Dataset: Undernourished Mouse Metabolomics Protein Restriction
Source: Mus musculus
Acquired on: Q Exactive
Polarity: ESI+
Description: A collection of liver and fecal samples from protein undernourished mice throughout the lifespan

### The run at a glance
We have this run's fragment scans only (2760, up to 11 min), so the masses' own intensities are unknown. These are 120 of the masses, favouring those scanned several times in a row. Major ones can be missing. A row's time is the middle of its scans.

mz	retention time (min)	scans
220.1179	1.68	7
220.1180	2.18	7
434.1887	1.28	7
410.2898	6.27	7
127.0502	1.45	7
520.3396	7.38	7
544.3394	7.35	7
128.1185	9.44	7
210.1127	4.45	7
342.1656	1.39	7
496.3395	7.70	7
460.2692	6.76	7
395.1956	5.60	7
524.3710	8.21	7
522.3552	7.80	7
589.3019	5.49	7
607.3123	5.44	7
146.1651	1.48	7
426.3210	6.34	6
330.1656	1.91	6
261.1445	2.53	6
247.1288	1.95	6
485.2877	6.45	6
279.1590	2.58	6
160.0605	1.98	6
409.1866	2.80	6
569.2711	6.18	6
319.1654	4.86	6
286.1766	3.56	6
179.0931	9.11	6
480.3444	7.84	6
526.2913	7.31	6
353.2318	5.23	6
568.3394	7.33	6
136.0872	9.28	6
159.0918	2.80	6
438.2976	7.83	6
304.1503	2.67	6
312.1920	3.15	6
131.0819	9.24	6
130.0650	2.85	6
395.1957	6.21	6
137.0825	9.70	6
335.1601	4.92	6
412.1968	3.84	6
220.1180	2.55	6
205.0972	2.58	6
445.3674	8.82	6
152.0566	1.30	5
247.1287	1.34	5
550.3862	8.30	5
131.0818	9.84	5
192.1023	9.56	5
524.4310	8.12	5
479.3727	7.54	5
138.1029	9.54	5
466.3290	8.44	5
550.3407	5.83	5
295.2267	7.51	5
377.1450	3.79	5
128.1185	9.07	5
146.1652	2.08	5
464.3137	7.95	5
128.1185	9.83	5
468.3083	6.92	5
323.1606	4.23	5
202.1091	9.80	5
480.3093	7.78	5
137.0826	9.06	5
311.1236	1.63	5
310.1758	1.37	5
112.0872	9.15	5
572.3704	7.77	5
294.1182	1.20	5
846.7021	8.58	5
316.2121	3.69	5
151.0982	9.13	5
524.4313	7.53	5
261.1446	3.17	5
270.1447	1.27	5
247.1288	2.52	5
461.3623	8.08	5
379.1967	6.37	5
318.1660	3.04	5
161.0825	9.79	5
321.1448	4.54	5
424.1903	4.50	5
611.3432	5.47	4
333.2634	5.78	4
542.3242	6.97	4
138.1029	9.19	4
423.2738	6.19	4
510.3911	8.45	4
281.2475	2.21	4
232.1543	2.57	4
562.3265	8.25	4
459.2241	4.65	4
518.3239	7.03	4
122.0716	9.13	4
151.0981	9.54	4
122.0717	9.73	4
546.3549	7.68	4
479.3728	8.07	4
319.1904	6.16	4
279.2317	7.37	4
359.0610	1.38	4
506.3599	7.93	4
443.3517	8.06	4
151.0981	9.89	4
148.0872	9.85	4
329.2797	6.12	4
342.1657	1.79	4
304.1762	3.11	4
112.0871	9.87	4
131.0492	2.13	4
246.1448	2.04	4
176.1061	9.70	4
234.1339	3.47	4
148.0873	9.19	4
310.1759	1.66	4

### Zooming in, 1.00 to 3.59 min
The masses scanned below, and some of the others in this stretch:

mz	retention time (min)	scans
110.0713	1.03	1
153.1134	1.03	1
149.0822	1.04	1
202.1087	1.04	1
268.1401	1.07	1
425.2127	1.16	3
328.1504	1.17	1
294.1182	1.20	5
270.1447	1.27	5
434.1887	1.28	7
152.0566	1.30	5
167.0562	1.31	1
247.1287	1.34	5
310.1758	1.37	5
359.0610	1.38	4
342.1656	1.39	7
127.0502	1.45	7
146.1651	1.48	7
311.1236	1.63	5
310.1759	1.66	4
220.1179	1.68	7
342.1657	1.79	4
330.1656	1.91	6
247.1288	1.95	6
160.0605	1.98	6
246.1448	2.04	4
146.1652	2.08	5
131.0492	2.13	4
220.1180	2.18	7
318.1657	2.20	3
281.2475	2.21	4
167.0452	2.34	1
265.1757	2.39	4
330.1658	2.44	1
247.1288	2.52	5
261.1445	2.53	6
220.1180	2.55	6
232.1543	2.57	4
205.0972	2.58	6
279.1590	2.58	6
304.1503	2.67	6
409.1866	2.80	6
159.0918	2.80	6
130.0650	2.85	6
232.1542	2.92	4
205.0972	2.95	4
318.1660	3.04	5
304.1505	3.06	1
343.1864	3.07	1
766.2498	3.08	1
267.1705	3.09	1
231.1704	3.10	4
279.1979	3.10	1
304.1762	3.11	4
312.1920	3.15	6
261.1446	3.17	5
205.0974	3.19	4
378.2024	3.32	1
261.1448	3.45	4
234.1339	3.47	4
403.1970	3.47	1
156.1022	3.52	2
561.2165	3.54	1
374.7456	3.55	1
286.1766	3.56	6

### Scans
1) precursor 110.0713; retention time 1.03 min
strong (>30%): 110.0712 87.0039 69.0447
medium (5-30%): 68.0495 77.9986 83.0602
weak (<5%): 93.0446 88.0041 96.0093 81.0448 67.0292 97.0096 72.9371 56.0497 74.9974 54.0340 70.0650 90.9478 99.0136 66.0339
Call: Ion formula probably C5H8N3+.

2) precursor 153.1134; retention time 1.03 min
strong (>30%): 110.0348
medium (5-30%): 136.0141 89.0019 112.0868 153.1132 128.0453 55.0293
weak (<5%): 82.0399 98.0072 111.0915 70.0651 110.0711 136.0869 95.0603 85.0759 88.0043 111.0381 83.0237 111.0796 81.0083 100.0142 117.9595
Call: Ion formula probably C7H13N4+. Much of the strong signal is not assigned to this ion.

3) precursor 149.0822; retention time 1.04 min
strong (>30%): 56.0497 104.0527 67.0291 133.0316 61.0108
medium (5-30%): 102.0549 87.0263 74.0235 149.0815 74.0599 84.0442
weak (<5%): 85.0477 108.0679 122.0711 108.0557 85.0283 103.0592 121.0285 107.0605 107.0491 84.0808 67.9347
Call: [M+H]+ of C7H8N4; best candidate, uncertain: (2,6-dimethylpyrimidin-4-yl)cyanamide, Cc1cc(NC#N)nc(C)n1. Much of the strong signal is not assigned to this ion.

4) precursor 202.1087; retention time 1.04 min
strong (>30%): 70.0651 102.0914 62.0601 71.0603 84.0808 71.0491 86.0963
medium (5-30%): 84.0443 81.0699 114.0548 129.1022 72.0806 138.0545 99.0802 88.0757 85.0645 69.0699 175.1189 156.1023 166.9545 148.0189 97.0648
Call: Fragments with one fitting formula: 156.1023 C8H14NO2+, 114.0548 C5H8NO2+, 102.0914 C5H12NO+, 99.0802 C6H11O+, 97.0648 C6H9O+, 88.0757 C4H10NO+, 86.0963 C5H12N+, 85.0645 C5H9O+, 84.0808 C5H10N+, 84.0443 C4H6NO+, 81.0699 C6H9+, 72.0806 C4H10N+, 71.0603 C3H7N2+, 71.0491 C4H7O+, 70.0651 C4H8N+, 69.0699 C5H9+, 62.0601 C2H8NO+. Possible markers: 86.0963 (leucine or isoleucine immonium), 84.0808 (lysine or pipecolate immonium), 84.0443 (glutamate or glutamine fragment).

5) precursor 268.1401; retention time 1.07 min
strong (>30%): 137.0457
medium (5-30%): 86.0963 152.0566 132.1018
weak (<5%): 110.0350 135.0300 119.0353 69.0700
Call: C11H18N5O3+; most likely C11H17N5O3 as [M+H]+. No structure assigned. Estimated probability 0.89.
Annotated peaks:
  152.0566 C5H6N5O+ (C6H12O2 lost)
  137.0457 C5H5N4O+ (C6H13NO2 lost)
  132.1018 C6H14NO2+ (C5H4N4O lost)
  86.0963 C5H12N+ (C6H6N4O3 lost)

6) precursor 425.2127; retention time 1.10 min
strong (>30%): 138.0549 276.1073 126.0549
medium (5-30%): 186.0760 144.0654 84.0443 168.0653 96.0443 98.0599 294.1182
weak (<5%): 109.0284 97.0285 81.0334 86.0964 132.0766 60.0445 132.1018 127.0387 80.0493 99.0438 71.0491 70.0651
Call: Ion formula probably C16H30N6NaO6+. This ion alone may not settle the call. Estimated probability 0.69.
Annotated peaks:
  276.1073 C10H15N5NaO3+ (C6H15NO3 lost)
  186.0760 C8H12NO4+
  168.0653 C8H10NO3+
  144.0654 C6H10NO3+
  138.0549 C7H8NO2+
  126.0549 C6H8NO2+
  109.0284 C6H5O2+
  98.0599 C5H8NO+
  96.0443 C5H6NO+
  84.0443 C4H6NO+

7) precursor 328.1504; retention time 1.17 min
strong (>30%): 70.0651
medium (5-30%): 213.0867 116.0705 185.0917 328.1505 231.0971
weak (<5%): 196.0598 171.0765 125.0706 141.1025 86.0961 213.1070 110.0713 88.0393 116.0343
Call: [M+H]+ of C14H21N3O6; a weak lead is Pro-Asp-Pro, O=C(O)CC(NC(=O)C1CCCN1)C(=O)N1CCCC1C(=O)O or something close to it. Estimated probability 0.62.
Annotated peaks:
  328.1505 C14H22N3O6+ precursor
  231.0971 C9H15N2O5+ (C5H7NO lost)
  213.0867 C9H13N2O4+ (C5H9NO2 lost)
  196.0598 C9H10NO4+ (C5H12N2O2 lost)
  185.0917 C8H13N2O3+ (C6H9NO3 lost)
  116.0705 C5H10NO2+
  70.0651 C4H8N+

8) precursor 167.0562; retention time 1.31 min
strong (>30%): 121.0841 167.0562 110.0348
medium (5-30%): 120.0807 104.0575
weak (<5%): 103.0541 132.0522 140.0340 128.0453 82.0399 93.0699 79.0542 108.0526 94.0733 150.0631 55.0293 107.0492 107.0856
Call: The ion is C6H7N4O2+. Much of the strong signal is not assigned to this ion.

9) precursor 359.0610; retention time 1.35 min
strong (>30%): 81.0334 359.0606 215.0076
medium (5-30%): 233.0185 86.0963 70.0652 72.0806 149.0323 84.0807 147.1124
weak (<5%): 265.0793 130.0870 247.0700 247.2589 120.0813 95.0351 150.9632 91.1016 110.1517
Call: [M+Na]+ of C11H17N2O8P; a weak lead is COP(=O)(O)OCC1OC(n2cc(C)c(=O)[nH]c2=O)CC1O or something close to it. Estimated probability 0.52.
Annotated peaks:
  359.0606 C11H17N2NaO8P+ precursor
  149.0323 C5H6N2NaO2+
  147.1124 C6H15N2O2+
  86.0963 C5H12N+
  84.0807 C5H10N+
  81.0334 C5H5O+
  72.0806 C4H10N+
  70.0652 C4H8N+
Ranked candidates for C11H17N2O8P [M+Na]+:
  0.21 COP(=O)(O)OCC1OC(n2cc(C)c(=O)[nH]c2=O)CC1O
  0.08 Cc1cn(C2CC(O)C(COCP(=O)(O)O)O2)c(=O)[nH]c1=O
  0.04 Cc1cn(C2CC(O)C(C)(OCP(=O)(O)O)O2)c(=O)[nH]c1=O
  0.67 other

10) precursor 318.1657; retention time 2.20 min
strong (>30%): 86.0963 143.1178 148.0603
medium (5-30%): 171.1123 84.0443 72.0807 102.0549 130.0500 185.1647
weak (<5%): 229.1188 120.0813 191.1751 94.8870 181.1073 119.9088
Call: [M+H]+ of C13H23N3O6; a weak lead is Leu-Gly-Glu, CC(C)CC(N)C(=O)NCC(=O)NC(CCC(=O)O)C(=O)O or something close to it. Estimated probability 0.51.
Annotated peaks:
  229.1188 C10H17N2O4+ (C3H7NO2 lost)
  185.1647 C10H21N2O+ (C3H3NO5 lost)
  171.1123 C8H15N2O2+ (C5H9NO4 lost)
  148.0603 C5H10NO4+ (C8H14N2O2 lost)
  143.1178 C7H15N2O+ (C6H9NO5 lost)
  130.0500 C5H8NO3+ (C8H16N2O3 lost)
  102.0549 C4H8NO2+
  86.0963 C5H12N+
  84.0443 C4H6NO+
  72.0807 C4H10N+

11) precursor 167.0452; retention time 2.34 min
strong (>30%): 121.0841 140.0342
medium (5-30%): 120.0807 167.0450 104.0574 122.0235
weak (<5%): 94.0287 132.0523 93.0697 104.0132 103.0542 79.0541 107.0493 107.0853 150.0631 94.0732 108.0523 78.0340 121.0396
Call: C7H7N2O3+; most likely C7H6N2O3 as [M+H]+. No structure assigned. Much of the strong signal is not assigned to this ion.

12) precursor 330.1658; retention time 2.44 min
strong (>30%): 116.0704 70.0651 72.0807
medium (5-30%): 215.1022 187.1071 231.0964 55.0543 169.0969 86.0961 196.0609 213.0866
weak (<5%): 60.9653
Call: [M+H]+ of C14H23N3O6; probably Val-Asp-Pro, CC(C)C(N)C(=O)NC(CC(=O)O)C(=O)N1CCCC1C(=O)O or a near isomer. Estimated probability 0.78.
Annotated peaks:
  231.0964 C9H15N2O5+ (C5H9NO lost)
  215.1022 C9H15N2O4+ (C5H9NO2 lost)
  213.0866 C9H13N2O4+ (C5H11NO2 lost)
  196.0609 C9H10NO4+ (C5H14N2O2 lost)
  187.1071 C8H15N2O3+ (C6H9NO3 lost)
  169.0969 C8H13N2O2+ (C6H11NO4 lost)
  116.0704 C5H10NO2+
  86.0961 C5H12N+
  72.0807 C4H10N+
  70.0651 C4H8N+
  55.0543 C4H7+

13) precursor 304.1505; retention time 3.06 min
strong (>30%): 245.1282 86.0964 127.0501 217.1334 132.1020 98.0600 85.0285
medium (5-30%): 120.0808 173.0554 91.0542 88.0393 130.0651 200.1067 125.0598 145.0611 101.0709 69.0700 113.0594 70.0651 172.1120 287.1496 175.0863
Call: C12H22N3O6+; most likely C12H21N3O6 as [M+H]+. No structure assigned. Estimated probability 0.97.
Annotated peaks:
  175.0863 C10H11N2O+
  173.0554 C6H9N2O4+ (C6H13NO2 lost)
  145.0611 C5H9N2O3+ (C7H13NO3 lost)
  132.1020 C6H14NO2+ (C6H8N2O4 lost)
  130.0651 C9H8N+
  127.0501 C5H7N2O2+ (C7H15NO4 lost)
  125.0598 C7H9O2+ (C5H13N3O4 lost)
  120.0808 C8H10N+ (C4H12N2O6 lost)
  113.0594 C6H9O2+ (C6H13N3O4 lost)
  101.0709 C4H9N2O+
  98.0600 C5H8NO+
  91.0542 C7H7+
  88.0393 C3H6NO2+
  86.0964 C5H12N+
  85.0285 C4H5O2+
  70.0651 C4H8N+
  69.0700 C5H9+

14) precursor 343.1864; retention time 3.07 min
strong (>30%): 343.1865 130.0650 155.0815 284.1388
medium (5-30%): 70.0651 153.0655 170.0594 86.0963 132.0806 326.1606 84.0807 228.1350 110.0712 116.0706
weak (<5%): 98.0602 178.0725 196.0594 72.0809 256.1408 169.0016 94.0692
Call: [M+H]+ of C17H22N6O2; a weak lead is NC(N)=NCCCC1NC(=O)C(Cc2c[nH]c3ccccc23)NC1=O or something close to it. A better scan would help confirm this. Estimated probability 0.50.
Annotated peaks:
  343.1865 C17H23N6O2+ precursor
  326.1606 C17H20N5O2+ (NH3 lost)
  284.1388 C16H18N3O2+ (CH5N3 lost)
  178.0725 C7H8N5O+ (C10H15NO lost)
  170.0594 C11H8NO+ (C6H15N5O lost)
  155.0815 C7H11N2O2+ (C10H12N4 lost)
  153.0655 C7H9N2O2+ (C10H14N4 lost)
  132.0806 C9H10N+
  130.0650 C9H8N+
  116.0706 C5H10NO2+
  110.0712 C5H8N3+
  98.0602 C5H8NO+
  86.0963 C5H12N+
  84.0807 C5H10N+
  72.0809 C4H10N+
  70.0651 C4H8N+

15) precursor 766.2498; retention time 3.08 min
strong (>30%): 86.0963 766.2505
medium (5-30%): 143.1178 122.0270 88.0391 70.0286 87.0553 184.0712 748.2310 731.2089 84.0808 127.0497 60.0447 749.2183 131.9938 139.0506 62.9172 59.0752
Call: C27H44N9O13S2+; most likely C27H43N9O13S2 as [M+H]+. No structure assigned. Estimated probability 0.85.
Annotated peaks:
  766.2505 C27H44N9O13S2+ precursor
  731.2089 C27H39N8O12S2+ (H2O + NH3 lost)
  184.0712 C7H10N3O3+
  143.1178 C7H15N2O+
  139.0506 C6H7N2O2+
  131.9938 C4H6NS2+
  127.0497 C5H7N2O2+
  122.0270 C3H8NO2S+
  88.0391 C3H6NO2+
  87.0553 C3H7N2O+
  86.0963 C5H12N+
  84.0808 C5H10N+
  70.0286 C3H4NO+
  60.0447 C2H6NO+

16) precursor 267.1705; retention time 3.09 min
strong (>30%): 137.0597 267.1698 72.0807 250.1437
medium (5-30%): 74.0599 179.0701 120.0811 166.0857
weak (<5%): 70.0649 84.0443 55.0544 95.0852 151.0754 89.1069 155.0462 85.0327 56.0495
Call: Likely COc1cc(CCC(=O)NCCCCN)ccc1O (C14H22N2O3, [M+H]+). Estimated probability 0.76. Likely class: Phenols.
Annotated peaks:
  267.1698 C14H23N2O3+ precursor
  250.1437 C14H20NO3+ (NH3 lost)
  179.0701 C10H11O3+ (piece *C(=O)CCc1ccc(O)c(OC)c1)
  166.0857 C9H12NO2+ (C5H11NO lost)
  137.0597 C8H9O2+ (piece *Cc1ccc(O)c(OC)c1)
  120.0811 C8H10N+ (C6H13NO3 lost)
  74.0599 C3H8NO+ (C11H15NO2 lost)
  72.0807 C4H10N+ (piece *CCCCN)
  70.0649 C4H8N+ (C10H15NO3 lost)
Ranked candidates for C14H22N2O3 [M+H]+:
  0.76 COc1cc(CCC(=O)NCCCCN)ccc1O
  0.24 other

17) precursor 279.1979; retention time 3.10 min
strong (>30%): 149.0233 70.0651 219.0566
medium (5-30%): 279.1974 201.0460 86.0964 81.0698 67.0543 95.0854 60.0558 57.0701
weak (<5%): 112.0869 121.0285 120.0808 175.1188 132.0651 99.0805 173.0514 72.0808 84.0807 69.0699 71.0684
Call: Fragments with one fitting formula: 70.0651 C4H8N+, 67.0543 C5H7+, 57.0701 C4H9+. Possible markers: 70.0651 (proline immonium).

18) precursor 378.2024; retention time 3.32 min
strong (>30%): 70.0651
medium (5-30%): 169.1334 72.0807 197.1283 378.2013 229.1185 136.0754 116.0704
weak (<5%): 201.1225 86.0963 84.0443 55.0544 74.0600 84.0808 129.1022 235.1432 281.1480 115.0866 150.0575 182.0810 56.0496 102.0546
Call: [M+H]+ of C19H27N3O5; a weak lead is Pro-Val-Tyr, CC(C)C(NC(=O)C1CCCN1)C(=O)NC(Cc1ccc(O)cc1)C(=O)O or something close to it. Estimated probability 0.63.
Annotated peaks:
  378.2013 C19H28N3O5+ precursor
  229.1185 C10H17N2O4+ (C9H11NO lost)
  201.1225 C9H17N2O3+ (C10H11NO2 lost)
  197.1283 C10H17N2O2+ (C9H11NO3 lost)
  169.1334 C9H17N2O+
  136.0754 C8H10NO+
  116.0704 C5H10NO2+
  86.0963 C5H12N+
  72.0807 C4H10N+
  70.0651 C4H8N+

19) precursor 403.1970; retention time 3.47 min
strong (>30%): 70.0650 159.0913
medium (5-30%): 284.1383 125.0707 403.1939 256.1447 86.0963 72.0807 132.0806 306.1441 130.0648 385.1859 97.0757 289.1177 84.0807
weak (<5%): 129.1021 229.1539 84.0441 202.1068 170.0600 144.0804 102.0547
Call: [M+H]+ of C20H26N4O5; probably CC(O)C(NC(=O)C(Cc1c[nH]c2ccccc12)NC(=O)C1CCCN1)C(=O)O or a near isomer. Estimated probability 0.75.
Annotated peaks:
  403.1939 C20H27N4O5+ precursor
  385.1859 C20H25N4O4+ (H2O lost)
  306.1441 C15H20N3O4+ (C5H7NO lost)
  289.1177 C15H17N2O4+ (C5H10N2O lost)
  284.1383 C16H18N3O2+ (C4H9NO3 lost)
  256.1447 C15H18N3O+ (C5H9NO4 lost)
  229.1539 C11H21N2O3+ (C9H6N2O2 lost)
  202.1068 C9H16NO4+
  159.0913 C10H11N2+
  132.0806 C9H10N+
  130.0648 C9H8N+
  129.1021 C6H13N2O+
  125.0707 C6H9N2O+
  97.0757 C5H9N2+
  86.0963 C5H12N+
  84.0807 C5H10N+
  84.0441 C4H6NO+
  72.0807 C4H10N+
  70.0650 C4H8N+

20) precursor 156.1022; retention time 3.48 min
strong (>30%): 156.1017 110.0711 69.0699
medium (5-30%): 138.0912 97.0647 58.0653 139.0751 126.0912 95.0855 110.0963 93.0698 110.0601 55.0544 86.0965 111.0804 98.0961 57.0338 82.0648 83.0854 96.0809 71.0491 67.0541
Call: The ion is C8H14NO2+. Estimated probability 0.91.
Annotated peaks:
  156.1017 C8H14NO2+ precursor
  139.0751 C8H11O2+ (NH3 lost)
  138.0912 C8H12NO+ (H2O lost)
  126.0912 C7H12NO+ (CH2O lost)
  111.0804 C7H11O+ (CH3NO lost)
  110.0963 C7H12N+ (CH2O2 lost)
  110.0601 C6H8NO+ (C2H6O lost)
  98.0961 C6H12N+ (C2H2O2 lost)
  97.0647 C6H9O+ (C2H5NO lost)
  96.0809 C6H10N+ (C2H4O2 lost)
  95.0855 C7H11+ (CH3NO2 lost)
  93.0698 C7H9+ (CH5NO2 lost)
  86.0965 C5H12N+ (C3H2O2 lost)
  83.0854 C6H11+ (C2H3NO2 lost)
  82.0648 C5H8N+ (C3H6O2 lost)
  71.0491 C4H7O+ (C4H7NO lost)
  69.0699 C5H9+ (C3H5NO2 lost)
  67.0541 C5H7+ (C3H7NO2 lost)
  58.0653 C3H8N+ (C5H6O2 lost)
  57.0338 C3H5O+ (C5H9NO lost)
  55.0544 C4H7+ (C4H7NO2 lost)

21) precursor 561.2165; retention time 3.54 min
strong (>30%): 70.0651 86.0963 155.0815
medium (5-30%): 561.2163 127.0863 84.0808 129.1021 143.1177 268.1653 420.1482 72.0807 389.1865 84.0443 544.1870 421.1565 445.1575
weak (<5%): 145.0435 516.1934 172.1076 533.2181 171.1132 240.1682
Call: Fragments with one fitting formula: 155.0815 C7H11N2O2+, 143.1177 C7H15N2O+, 129.1021 C6H13N2O+, 127.0863 C6H11N2O+, 86.0963 C5H12N+, 84.0808 C5H10N+, 84.0443 C4H6NO+, 72.0807 C4H10N+, 70.0651 C4H8N+. Possible markers: 86.0963 (leucine or isoleucine immonium), 70.0651 (proline immonium). Candidate ion formulas, none certain: C19H38N4O13P+ 0.14; C24H34N4NaO10+ 0.09.

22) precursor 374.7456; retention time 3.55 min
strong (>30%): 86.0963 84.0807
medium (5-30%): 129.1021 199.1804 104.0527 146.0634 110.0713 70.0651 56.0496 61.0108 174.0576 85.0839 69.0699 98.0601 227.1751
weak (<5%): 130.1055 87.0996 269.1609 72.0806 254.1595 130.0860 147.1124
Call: Fragments with one fitting formula: 129.1021 C6H13N2O+, 110.0713 C5H8N3+, 98.0601 C5H8NO+, 86.0963 C5H12N+, 84.0807 C5H10N+, 70.0651 C4H8N+, 69.0699 C5H9+, 56.0496 C3H6N+. Possible markers: 86.0963 (leucine or isoleucine immonium), 84.0807 (lysine or pipecolate immonium).

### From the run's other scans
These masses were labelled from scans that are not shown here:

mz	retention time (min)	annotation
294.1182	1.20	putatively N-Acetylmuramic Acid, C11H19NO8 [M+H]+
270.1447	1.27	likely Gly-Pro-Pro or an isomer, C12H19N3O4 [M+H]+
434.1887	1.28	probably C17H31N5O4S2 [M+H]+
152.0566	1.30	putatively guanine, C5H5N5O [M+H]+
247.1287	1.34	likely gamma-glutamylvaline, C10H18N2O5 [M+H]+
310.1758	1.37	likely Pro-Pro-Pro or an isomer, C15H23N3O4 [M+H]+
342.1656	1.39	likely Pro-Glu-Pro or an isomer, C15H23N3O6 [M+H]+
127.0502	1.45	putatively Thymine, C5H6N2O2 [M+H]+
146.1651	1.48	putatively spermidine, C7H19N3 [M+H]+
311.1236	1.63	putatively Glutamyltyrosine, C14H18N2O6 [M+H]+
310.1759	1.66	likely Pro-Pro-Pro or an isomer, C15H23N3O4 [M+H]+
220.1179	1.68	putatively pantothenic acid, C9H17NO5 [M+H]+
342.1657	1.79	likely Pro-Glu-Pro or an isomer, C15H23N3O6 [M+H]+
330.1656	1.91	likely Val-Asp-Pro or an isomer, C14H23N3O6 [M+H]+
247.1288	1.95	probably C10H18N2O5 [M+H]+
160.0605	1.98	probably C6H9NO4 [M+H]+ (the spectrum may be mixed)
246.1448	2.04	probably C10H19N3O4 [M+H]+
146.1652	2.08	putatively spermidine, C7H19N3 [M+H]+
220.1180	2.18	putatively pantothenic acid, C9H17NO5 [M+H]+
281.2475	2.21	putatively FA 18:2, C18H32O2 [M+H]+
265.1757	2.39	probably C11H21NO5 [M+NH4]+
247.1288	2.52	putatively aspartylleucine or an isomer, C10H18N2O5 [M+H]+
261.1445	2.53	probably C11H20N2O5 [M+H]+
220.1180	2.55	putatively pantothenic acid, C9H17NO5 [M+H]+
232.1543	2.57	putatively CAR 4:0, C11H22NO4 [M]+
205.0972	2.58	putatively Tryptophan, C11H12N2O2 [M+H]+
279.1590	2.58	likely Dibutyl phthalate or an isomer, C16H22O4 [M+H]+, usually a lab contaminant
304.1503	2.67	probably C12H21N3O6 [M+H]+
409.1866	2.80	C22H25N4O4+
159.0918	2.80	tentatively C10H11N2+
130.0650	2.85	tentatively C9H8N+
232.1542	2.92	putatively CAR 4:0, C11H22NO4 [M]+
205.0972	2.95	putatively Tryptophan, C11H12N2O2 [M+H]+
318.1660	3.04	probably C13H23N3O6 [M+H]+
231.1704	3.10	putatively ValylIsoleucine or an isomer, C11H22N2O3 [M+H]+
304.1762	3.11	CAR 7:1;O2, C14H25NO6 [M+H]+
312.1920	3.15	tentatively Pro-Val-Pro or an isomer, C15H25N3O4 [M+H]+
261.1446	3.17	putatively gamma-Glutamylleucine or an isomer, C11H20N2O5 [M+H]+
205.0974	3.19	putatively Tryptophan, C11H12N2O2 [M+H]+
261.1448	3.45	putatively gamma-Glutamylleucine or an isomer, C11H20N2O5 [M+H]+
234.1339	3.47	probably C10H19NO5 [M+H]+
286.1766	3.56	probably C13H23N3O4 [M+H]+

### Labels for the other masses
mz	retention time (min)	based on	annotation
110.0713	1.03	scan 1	tentatively C5H8N3+
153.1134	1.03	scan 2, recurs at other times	tentatively C7H13N4+ (the spectrum may be mixed) (perhaps background, or a peak's tail)
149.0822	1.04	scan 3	tentatively (2,6-dimethylpyrimidin-4-yl)cyanamide, C7H8N4 [M+H]+ (the spectrum may be mixed)
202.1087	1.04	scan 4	not assigned
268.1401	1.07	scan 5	probably C11H17N5O3 [M+H]+
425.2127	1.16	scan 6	tentatively C16H30N6NaO6+
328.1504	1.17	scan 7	tentatively Pro-Asp-Pro or an isomer, C14H21N3O6 [M+H]+
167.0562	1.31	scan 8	probably C6H7N4O2+ (the spectrum may be mixed)
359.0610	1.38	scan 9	tentatively COP(=O)(O)OCC1OC(n2cc(C)c(=O)[nH]c2=O)CC1O or an isomer, C11H17N2O8P [M+Na]+
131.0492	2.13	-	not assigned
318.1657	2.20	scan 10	tentatively Leu-Gly-Glu or an isomer, C13H23N3O6 [M+H]+
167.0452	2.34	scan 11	probably C7H6N2O3 [M+H]+ (the spectrum may be mixed)
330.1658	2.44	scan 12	likely Val-Asp-Pro or an isomer, C14H23N3O6 [M+H]+
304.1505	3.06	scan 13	probably C12H21N3O6 [M+H]+
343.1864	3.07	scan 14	tentatively NC(N)=NCCCC1NC(=O)C(Cc2c[nH]c3ccccc23)NC1=O or an isomer, C17H22N6O2 [M+H]+
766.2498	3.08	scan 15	probably C27H43N9O13S2 [M+H]+
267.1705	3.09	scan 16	likely COc1cc(CCC(=O)NCCCCN)ccc1O, C14H22N2O3 [M+H]+
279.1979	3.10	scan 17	not assigned
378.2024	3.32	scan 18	tentatively Pro-Val-Tyr or an isomer, C19H27N3O5 [M+H]+
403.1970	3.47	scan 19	likely CC(O)C(NC(=O)C(Cc1c[nH]c2ccccc12)NC(=O)C1CCCN1)C(=O)O or an isomer, C20H26N4O5 [M+H]+
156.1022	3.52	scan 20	C8H14NO2+
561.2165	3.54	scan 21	not assigned
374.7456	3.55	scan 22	not assigned